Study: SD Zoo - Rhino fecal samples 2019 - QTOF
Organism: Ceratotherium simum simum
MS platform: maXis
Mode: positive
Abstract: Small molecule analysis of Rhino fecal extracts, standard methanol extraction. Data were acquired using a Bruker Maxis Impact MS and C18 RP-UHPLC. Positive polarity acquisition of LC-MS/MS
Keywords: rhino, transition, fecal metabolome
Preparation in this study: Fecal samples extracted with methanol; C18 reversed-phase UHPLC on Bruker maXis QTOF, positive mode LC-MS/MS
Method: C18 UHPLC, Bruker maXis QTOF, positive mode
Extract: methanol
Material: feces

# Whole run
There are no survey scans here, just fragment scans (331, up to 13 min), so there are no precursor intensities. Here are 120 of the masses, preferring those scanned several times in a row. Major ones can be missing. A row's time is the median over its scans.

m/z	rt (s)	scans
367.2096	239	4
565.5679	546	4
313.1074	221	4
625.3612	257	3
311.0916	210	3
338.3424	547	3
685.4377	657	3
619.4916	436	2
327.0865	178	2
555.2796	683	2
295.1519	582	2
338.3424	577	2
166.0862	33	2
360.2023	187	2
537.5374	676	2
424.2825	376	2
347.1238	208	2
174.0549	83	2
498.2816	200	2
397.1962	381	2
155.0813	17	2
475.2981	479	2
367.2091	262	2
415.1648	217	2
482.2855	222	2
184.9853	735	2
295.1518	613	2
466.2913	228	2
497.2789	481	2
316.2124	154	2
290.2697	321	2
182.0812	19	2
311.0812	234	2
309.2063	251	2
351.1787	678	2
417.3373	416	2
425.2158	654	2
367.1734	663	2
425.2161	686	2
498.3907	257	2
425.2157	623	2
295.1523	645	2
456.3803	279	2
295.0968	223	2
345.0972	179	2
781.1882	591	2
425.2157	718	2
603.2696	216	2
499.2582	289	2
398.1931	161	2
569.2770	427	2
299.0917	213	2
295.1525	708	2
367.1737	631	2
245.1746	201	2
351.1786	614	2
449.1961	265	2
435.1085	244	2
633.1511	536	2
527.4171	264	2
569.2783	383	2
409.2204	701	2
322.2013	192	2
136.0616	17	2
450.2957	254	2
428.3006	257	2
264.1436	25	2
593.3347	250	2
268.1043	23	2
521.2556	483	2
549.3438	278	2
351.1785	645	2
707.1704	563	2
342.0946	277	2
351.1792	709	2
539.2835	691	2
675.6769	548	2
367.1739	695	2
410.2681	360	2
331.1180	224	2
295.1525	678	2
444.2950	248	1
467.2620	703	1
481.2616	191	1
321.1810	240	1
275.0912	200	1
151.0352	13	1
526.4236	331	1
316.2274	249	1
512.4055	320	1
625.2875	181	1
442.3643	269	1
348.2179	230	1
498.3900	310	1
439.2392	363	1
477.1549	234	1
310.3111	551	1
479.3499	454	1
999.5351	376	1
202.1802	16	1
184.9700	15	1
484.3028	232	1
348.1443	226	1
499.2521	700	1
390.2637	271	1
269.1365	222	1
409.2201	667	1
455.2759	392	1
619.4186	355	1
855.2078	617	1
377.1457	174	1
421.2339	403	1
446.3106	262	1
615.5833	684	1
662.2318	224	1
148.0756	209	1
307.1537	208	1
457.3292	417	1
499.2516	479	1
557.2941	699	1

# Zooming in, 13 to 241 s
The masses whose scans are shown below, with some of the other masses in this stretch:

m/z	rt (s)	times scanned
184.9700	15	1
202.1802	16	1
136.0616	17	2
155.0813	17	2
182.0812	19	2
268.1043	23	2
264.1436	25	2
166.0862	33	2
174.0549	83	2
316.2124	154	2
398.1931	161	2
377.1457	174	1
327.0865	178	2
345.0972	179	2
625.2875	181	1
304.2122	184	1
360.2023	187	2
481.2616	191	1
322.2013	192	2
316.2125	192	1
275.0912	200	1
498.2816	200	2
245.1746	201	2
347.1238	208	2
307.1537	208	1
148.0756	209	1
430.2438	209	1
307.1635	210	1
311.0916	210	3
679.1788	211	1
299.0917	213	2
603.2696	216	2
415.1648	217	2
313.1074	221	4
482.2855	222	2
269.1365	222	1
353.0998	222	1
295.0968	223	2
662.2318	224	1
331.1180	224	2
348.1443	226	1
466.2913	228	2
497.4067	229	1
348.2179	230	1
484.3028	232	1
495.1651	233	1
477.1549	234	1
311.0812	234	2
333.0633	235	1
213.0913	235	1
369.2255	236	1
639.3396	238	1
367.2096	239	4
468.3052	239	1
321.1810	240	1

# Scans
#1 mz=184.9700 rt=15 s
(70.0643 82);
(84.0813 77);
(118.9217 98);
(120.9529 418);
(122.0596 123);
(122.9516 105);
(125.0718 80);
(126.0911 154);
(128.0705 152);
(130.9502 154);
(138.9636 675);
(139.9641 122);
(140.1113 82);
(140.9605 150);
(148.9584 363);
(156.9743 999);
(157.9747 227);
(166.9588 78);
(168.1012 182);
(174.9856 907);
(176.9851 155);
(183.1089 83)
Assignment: Likely inorganic or metal-containing ion.

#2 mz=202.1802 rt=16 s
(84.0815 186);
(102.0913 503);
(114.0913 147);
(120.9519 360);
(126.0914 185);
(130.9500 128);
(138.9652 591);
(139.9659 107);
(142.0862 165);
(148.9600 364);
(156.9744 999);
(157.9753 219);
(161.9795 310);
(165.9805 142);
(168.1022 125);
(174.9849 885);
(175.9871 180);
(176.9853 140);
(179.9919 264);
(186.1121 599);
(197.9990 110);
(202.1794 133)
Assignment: Ion formula C11H24NO2+; adduct and structure open. This scan alone may not settle the call. Some main peaks are unassigned, so the spectrum may be mixed.

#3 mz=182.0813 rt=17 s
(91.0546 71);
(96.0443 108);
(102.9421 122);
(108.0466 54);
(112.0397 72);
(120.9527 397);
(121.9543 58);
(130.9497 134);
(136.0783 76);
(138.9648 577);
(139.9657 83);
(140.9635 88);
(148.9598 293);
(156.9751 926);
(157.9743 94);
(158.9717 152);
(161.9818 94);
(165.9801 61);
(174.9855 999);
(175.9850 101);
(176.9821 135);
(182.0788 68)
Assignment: C9H12NO3+; most likely C9H11NO3 as [M+H]+. No structure assigned. Some main peaks are unassigned, so the spectrum may be mixed.

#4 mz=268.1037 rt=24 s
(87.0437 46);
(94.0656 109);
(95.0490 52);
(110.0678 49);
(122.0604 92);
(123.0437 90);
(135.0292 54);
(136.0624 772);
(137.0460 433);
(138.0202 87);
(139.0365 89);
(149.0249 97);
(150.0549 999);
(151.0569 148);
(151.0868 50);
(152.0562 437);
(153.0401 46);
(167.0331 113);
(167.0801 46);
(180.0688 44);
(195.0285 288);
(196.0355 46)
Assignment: [M+H]+ of C10H13N5O4; best candidate, uncertain: Adenosine, Nc1ncnc2c1ncn2C1OC(CO)C(O)C1O.
Peak formulas, by exact mass:
- 196.0355: C7H6N3O4+ (loss of C3H8N2)
- 153.0401: C5H5N4O2+ (loss of C5H9NO2)
- 152.0562: C5H6N5O+ (loss of C5H8O3)
- 151.0868: C8H11N2O+ (loss of C2H3N3O3)
- 150.0549: C8H8NO2+ (loss of C2H6N4O2)
- 137.0460: C5H5N4O+ (loss of C5H9NO3)
- 136.0624: C5H6N5+ (loss of C5H8O4)
- 135.0292: C5H3N4O+ (loss of C5H11NO3)
- 123.0437: C7H7O2+ (loss of C3H7N5O2)
- 122.0604: C7H8NO+ (loss of C3H6N4O3)
- 95.0490: C6H7O+ (loss of C4H7N5O3)
- 94.0656: C6H8N+ (loss of C4H6N4O4)
- 87.0437: C4H7O2+ (loss of C6H7N5O2)
Structure candidates for C10H13N5O4 [M+H]+, most likely first:
- Adenosine, Nc1ncnc2c1ncn2C1OC(CO)C(O)C1O: 59%
- 2'-Deoxyguanosine, N=c1nc(O)c2ncn(C3CC(O)C(CO)O3)c2[nH]1: 3%
- other: 38%

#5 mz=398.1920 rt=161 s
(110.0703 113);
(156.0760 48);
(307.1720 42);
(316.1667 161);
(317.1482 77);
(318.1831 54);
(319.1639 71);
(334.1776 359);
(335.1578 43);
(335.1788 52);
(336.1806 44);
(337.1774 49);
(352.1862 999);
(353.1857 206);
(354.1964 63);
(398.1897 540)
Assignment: Best ion formula, uncertain: C18H28N3O7+.
Peak formulas, by exact mass:
- 398.1897: C18H28N3O7+ (precursor)
- 352.1862: C17H26N3O5+ (loss of CH2O2)
- 337.1774: C17H25N2O5+ (loss of CH3NO2)
- 335.1578: C17H23N2O5+ (loss of CH5NO2)
- 334.1776: C17H24N3O4+ (loss of CH2O2 + H2O)
- 319.1639: C17H23N2O4+ (loss of CH5NO3)
- 318.1831: C17H24N3O3+ (loss of CH4O4)
- 317.1482: C17H21N2O4+
- 316.1667: C17H22N3O3+
- 156.0760: C6H10N3O2+
- 110.0703: C5H8N3+

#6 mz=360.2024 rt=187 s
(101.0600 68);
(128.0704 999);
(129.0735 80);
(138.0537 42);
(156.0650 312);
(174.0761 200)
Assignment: C17H30NO7+; most likely C17H29NO7 as [M+H]+. No structure assigned.
Peak formulas, by exact mass:
- 174.0761: C7H12NO4+ (loss of C10H18O3)
- 156.0650: C7H10NO3+
- 138.0537: C7H8NO2+
- 128.0704: C6H10NO2+
- 101.0600: C5H9O2+

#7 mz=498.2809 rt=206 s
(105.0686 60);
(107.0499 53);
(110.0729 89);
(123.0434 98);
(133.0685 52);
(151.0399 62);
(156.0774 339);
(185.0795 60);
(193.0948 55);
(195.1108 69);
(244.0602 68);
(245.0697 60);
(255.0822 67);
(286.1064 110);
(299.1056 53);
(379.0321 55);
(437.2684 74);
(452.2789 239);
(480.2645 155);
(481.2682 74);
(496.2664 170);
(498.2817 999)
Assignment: Tentative formulas, best first: C22H45NO9P+ 0.13. By mass alone: 107.0499 C7H7O+.

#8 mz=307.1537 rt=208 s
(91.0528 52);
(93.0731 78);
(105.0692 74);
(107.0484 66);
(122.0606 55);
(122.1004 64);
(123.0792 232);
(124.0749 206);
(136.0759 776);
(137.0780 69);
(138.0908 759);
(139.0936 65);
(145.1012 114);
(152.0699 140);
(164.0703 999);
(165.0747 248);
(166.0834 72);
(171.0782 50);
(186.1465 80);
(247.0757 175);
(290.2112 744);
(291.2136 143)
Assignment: Losses from the precursor: C6H10O5 to 145.1012. By mass alone: 145.1012 C11H13+.

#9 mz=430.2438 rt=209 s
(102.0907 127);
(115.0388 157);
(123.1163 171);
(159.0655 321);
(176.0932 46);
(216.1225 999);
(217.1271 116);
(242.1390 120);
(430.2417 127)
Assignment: [M+H]+ of C21H35NO8, probably COC(=O)CCC(=O)OCCN1C(C)(C)CC(OC(=O)CCC(=O)OC)CC1(C)C.
Peak formulas, by exact mass:
- 430.2417: C21H36NO8+ (precursor)
- 242.1390: C12H20NO4+ (loss of C9H16O4)
- 216.1225: C10H18NO4+
- 159.0655: C7H11O4+ from *CCOC(=O)CCC(=O)OC
- 123.1163: C9H15+
- 115.0388: C5H7O3+ from *C(=O)CCC(=O)OC
- 102.0907: C5H12NO+
Structure candidates for C21H35NO8 [M+H]+, most likely first:
- COC(=O)CCC(=O)OCCN1C(C)(C)CC(OC(=O)CCC(=O)OC)CC1(C)C: 78%
- other: 22%

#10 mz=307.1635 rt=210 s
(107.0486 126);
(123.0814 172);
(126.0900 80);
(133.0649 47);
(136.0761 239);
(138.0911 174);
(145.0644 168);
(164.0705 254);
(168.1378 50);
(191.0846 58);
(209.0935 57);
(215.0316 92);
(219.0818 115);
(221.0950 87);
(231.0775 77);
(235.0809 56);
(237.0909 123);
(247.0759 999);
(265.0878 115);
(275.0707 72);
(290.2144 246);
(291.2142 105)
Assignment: Best ion formula, uncertain: C16H23N2O4+. This scan alone may not settle the call. Some main peaks are unassigned, so the spectrum may be mixed.

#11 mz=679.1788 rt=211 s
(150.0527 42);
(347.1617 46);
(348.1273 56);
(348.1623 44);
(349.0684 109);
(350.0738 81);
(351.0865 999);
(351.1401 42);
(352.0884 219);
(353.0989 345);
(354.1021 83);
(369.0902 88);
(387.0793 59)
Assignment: Best ion formula, uncertain: C36H32NaO12+. Another ion of the same compound would help confirm this.

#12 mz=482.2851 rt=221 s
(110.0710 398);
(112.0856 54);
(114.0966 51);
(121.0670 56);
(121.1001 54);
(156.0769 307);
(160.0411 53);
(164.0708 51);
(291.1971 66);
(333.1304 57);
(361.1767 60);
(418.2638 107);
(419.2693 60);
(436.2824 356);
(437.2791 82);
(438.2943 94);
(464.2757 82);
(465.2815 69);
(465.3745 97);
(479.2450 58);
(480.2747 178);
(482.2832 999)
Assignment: Ion formula C24H40N3O7+; adduct and structure open. This scan alone may not settle the call.
Peak formulas, by exact mass:
- 482.2832: C24H40N3O7+ (precursor)
- 464.2757: C24H38N3O6+ (loss of H2O)
- 438.2943: C23H40N3O5+ (loss of CO2)
- 436.2824: C23H38N3O5+ (loss of CH2O2)
- 291.1971: C18H27O3+ (loss of C6H13N3O4)
- 164.0708: C9H10NO2+
- 156.0769: C6H10N3O2+
- 121.1001: C9H13+
- 112.0856: C5H10N3+
- 110.0710: C5H8N3+

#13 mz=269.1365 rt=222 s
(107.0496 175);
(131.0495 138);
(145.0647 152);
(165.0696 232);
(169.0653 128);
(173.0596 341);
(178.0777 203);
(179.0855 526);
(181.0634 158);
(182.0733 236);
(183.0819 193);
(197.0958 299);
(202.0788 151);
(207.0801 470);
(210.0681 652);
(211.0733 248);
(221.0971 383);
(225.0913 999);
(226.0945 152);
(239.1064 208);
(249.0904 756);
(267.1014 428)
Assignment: Probably not a sample metabolite as such: calcium adduct ion, CaC12H25N2S+.

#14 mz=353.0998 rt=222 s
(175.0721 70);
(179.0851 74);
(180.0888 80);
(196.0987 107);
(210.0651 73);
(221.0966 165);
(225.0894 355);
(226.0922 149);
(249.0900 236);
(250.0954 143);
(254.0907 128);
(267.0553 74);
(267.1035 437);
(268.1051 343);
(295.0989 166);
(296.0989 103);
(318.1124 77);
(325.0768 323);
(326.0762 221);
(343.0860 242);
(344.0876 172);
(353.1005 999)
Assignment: C18H18NaO6+; most likely C18H18O6 as [M+Na]+. No structure assigned. This scan alone may not settle the call.
Peak formulas, by exact mass:
- 353.1005: C18H18NaO6+ (precursor)
- 267.1035: C17H15O3+ (loss of CH3NaO3)
- 221.0966: C16H13O+ (loss of C2H5NaO5)
- 179.0851: C14H11+ (loss of C4H7NaO6)
- 175.0721: C9H12NaO2+ (loss of C9H6O4)

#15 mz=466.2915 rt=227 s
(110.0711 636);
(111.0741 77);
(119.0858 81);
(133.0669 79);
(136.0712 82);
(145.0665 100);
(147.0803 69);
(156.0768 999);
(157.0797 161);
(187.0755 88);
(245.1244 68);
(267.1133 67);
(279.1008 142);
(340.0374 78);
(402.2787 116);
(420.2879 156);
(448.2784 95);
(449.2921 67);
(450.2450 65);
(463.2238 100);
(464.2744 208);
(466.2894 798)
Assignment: C24H40N3O6+; most likely C24H39N3O6 as [M+H]+. No structure assigned. This scan alone may not settle the call.
Peak formulas, by exact mass:
- 466.2894: C24H40N3O6+ (precursor)
- 448.2784: C24H38N3O5+ (loss of H2O)
- 420.2879: C23H38N3O4+ (loss of CH2O2)
- 187.0755: C12H11O2+
- 156.0768: C6H10N3O2+
- 147.0803: C10H11O+
- 136.0712: C3H10N3O3+
- 119.0858: C9H11+
- 110.0711: C5H8N3+

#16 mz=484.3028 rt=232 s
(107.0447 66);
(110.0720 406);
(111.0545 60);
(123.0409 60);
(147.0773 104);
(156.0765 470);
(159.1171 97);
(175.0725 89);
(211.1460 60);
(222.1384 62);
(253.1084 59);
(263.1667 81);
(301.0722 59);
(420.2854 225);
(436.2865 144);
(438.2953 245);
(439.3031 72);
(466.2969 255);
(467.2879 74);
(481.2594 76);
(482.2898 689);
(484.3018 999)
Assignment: Best ion formula, uncertain: C24H42N3O7+. Another ion of the same compound would help confirm this.
Peak formulas, by exact mass:
- 484.3018: C24H42N3O7+ (precursor)
- 438.2953: C23H40N3O5+ (loss of CH2O2)
- 420.2854: C23H38N3O4+ (loss of CH2O2 + H2O)
- 253.1084: C13H17O5+
- 211.1460: C16H19+
- 175.0725: C6H11N2O4+
- 159.1171: C12H15+
- 156.0765: C6H10N3O2+
- 147.0773: C5H11N2O3+
- 123.0409: C2H7N2O4+
- 111.0545: C5H7N2O+
- 110.0720: C5H8N3+
- 107.0447: C2H7N2O3+

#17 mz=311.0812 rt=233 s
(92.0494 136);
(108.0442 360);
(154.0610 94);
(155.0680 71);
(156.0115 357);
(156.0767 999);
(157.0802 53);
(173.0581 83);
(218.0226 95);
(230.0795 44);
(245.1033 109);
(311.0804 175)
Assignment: [M+H]+ of C12H14N4O4S, probably Sulfadimethoxine, COc1cc(NS(=O)(=O)c2ccc(N)cc2)nc(OC)n1. Class: Benzene and substituted derivatives.
Peak formulas, by exact mass:
- 311.0804: C12H15N4O4S+ (precursor)
- 245.1033: C12H13N4O2+ (loss of H2O2S)
- 218.0226: C6H8N3O4S+ from *S(=O)(=O)Nc1cc(OC)nc(OC)n1
- 156.0767: C6H10N3O2+ from *Nc1cc(OC)nc(OC)n1
- 156.0115: C6H6NO2S+ from *S(=O)(=O)c1ccc(N)cc1
- 154.0610: C6H8N3O2+ from *Nc1cc(OC)nc(OC)n1
- 108.0442: C6H6NO+
- 92.0494: C6H6N+ from *c1ccc(N)cc1
Structure candidates for C12H14N4O4S [M+H]+, most likely first:
- Sulfadimethoxine, COc1cc(NS(=O)(=O)c2ccc(N)cc2)nc(OC)n1: 79%
- sulphamoprine, COc1cc(OC)nc(NS(=O)(=O)c2ccc(N)cc2)n1: 9%
- Sulfadoxine, COc1ncnc(NS(=O)(=O)c2ccc(N)cc2)c1OC: 5%
- other: 7%

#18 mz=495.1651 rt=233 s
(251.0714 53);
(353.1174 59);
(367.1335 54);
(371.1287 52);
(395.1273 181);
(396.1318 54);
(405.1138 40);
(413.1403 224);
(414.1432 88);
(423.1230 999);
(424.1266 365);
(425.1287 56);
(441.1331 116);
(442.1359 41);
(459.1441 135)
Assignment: Best ion formula, uncertain: C27H27O9+.
Peak formulas, by exact mass:
- 459.1441: C27H23O7+ (loss of 2 H2O)
- 441.1331: C27H21O6+ (loss of 3 H2O)
- 423.1230: C27H19O5+
- 413.1403: C26H21O5+
- 405.1138: C27H17O4+
- 395.1273: C26H19O4+
- 371.1287: C24H19O4+ (loss of C3H8O5)
- 367.1335: C25H19O3+
- 353.1174: C24H17O3+
- 251.0714: C16H11O3+

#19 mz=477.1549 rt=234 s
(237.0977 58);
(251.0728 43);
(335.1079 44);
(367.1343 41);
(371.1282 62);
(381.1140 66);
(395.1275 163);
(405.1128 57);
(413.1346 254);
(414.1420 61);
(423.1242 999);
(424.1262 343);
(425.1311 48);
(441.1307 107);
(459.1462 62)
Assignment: C27H25O8+; most likely C27H24O8 as [M+H]+. No structure assigned.
Peak formulas, by exact mass:
- 459.1462: C27H23O7+ (loss of H2O)
- 441.1307: C27H21O6+ (loss of 2 H2O)
- 423.1242: C27H19O5+ (loss of 3 H2O)
- 413.1346: C26H21O5+ (loss of CH2O2 + H2O)
- 405.1128: C27H17O4+
- 395.1275: C26H19O4+
- 381.1140: C25H17O4+
- 371.1282: C24H19O4+ (loss of C3H6O4)
- 367.1343: C25H19O3+ (loss of C2H6O5)
- 335.1079: C24H15O2+

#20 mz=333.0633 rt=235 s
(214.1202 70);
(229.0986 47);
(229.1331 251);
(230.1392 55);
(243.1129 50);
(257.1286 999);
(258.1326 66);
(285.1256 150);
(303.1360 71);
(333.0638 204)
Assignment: Elutes with scan 17, and together they fit one molecule, C12H14N4O4S, as [M+H]+ there and [M+Na]+ here. The ion is then C12H14N4NaO4S+.

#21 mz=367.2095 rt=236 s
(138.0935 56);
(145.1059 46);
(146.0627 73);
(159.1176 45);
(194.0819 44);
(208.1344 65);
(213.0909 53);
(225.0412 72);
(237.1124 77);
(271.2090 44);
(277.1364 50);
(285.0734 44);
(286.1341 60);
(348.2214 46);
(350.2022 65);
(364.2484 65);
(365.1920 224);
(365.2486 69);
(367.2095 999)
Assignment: Best ion formula, uncertain: C18H32NaO6+. This scan alone may not settle the call.

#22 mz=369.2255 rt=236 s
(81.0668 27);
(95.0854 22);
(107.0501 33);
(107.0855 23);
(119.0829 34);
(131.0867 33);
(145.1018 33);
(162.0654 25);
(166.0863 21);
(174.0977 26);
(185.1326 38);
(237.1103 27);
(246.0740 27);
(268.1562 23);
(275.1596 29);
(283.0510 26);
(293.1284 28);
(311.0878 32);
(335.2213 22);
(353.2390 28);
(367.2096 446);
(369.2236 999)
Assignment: Best ion formula, uncertain: C18H34NaO6+. This scan alone may not settle the call.

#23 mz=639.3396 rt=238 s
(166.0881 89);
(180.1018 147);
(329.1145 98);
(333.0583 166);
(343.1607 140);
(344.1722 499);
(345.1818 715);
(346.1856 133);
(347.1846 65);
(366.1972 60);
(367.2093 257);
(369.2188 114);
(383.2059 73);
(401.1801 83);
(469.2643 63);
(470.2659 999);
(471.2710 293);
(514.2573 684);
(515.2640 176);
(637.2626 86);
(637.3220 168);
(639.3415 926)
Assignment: Best ion formula, uncertain: C34H47N4O8+.
Peak formulas, by exact mass:
- 639.3415: C34H47N4O8+ (precursor)
- 515.2640: C29H39O8+ (loss of C5H8N4)
- 469.2643: C22H37N4O7+ (loss of C12H10O)
- 401.1801: C20H25N4O5+
- 343.1607: C14H23N4O6+
- 333.0583: C16H13O8+
- 180.1018: C10H14NO2+

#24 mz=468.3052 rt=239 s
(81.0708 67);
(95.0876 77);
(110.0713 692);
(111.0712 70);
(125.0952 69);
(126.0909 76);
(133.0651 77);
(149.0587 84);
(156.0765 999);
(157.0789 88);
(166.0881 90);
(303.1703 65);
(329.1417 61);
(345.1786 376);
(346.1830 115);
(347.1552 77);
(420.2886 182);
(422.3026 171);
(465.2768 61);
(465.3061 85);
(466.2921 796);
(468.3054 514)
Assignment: Tentative formulas, best first: C24H42N3O6+ 0.17. By mass alone: 81.0708 C6H9+.

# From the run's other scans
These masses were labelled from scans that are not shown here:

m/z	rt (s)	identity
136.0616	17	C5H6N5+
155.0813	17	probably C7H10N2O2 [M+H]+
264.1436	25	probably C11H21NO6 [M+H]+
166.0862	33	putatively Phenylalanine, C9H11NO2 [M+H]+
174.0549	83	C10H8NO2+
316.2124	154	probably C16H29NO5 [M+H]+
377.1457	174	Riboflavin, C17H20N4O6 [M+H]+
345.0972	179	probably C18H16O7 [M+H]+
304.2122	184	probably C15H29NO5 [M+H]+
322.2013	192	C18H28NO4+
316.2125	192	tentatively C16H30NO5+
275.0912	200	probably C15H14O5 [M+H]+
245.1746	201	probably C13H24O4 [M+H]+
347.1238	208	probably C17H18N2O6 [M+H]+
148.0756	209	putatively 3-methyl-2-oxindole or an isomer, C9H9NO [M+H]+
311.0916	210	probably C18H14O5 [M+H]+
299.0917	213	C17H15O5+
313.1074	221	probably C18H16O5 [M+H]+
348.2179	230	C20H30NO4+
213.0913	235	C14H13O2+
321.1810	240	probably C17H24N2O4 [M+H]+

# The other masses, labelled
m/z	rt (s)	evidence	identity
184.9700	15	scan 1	probably an inorganic or metal-containing ion
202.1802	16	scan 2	probably C11H24NO2+ (the spectrum may be mixed)
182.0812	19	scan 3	probably C9H11NO3 [M+H]+ (the spectrum may be mixed)
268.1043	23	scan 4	tentatively Adenosine, C10H13N5O4 [M+H]+
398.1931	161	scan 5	tentatively C18H28N3O7+
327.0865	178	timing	probably [M+H-H2O]+ of the molecule that gives 345.0972 (C18H16O7)
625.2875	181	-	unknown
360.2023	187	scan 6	probably C17H29NO7 [M+H]+
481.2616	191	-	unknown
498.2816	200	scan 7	unknown
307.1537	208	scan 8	unknown
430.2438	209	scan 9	likely COC(=O)CCC(=O)OCCN1C(C)(C)CC(OC(=O)CCC(=O)OC)CC1(C)C, C21H35NO8 [M+H]+, usually a lab contaminant
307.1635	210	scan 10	tentatively C16H23N2O4+ (the spectrum may be mixed)
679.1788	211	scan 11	tentatively C36H32NaO12+
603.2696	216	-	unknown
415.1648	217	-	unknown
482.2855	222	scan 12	probably C24H40N3O7+
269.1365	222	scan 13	probably a calcium adduct ion
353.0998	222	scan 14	probably C18H18O6 [M+Na]+
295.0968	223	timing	probably [M+H-2H2O]+ of the molecule that gives 353.0998 (C18H18O6)
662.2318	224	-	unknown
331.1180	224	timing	probably [M+H]+ of the molecule that gives 353.0998 (C18H18O6)
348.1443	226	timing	probably [M+NH4]+ of the molecule that gives 353.0998 (C18H18O6)
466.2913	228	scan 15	probably C24H39N3O6 [M+H]+
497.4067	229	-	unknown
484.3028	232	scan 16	tentatively C24H42N3O7+
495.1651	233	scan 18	tentatively C27H27O9+
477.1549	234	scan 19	probably C27H24O8 [M+H]+
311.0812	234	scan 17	likely Sulfadimethoxine, C12H14N4O4S [M+H]+, often an added standard
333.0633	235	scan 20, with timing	probably [M+Na]+ of the molecule that gives 311.0812 (likely Sulfadimethoxine), often an added standard
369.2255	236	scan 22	tentatively C18H34NaO6+
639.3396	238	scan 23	tentatively C34H47N4O8+
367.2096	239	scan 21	tentatively C18H32NaO6+
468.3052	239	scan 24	unknown

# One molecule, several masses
- At 179 s, 2 masses probably come from one molecule, C18H16O7: 345.0972 [M+H]+ and 327.0865 [M+H-H2O]+.
- At 222 s, 4 masses probably come from one molecule, C18H18O6: 353.0998 [M+Na]+, 331.1180 [M+H]+, 348.1443 [M+NH4]+ and 295.0968 [M+H-2H2O]+.
- At 234 s, 2 masses probably come from one molecule, likely Sulfadimethoxine (C12H14N4O4S), often an added standard: 311.0812 [M+H]+ and 333.0633 [M+Na]+.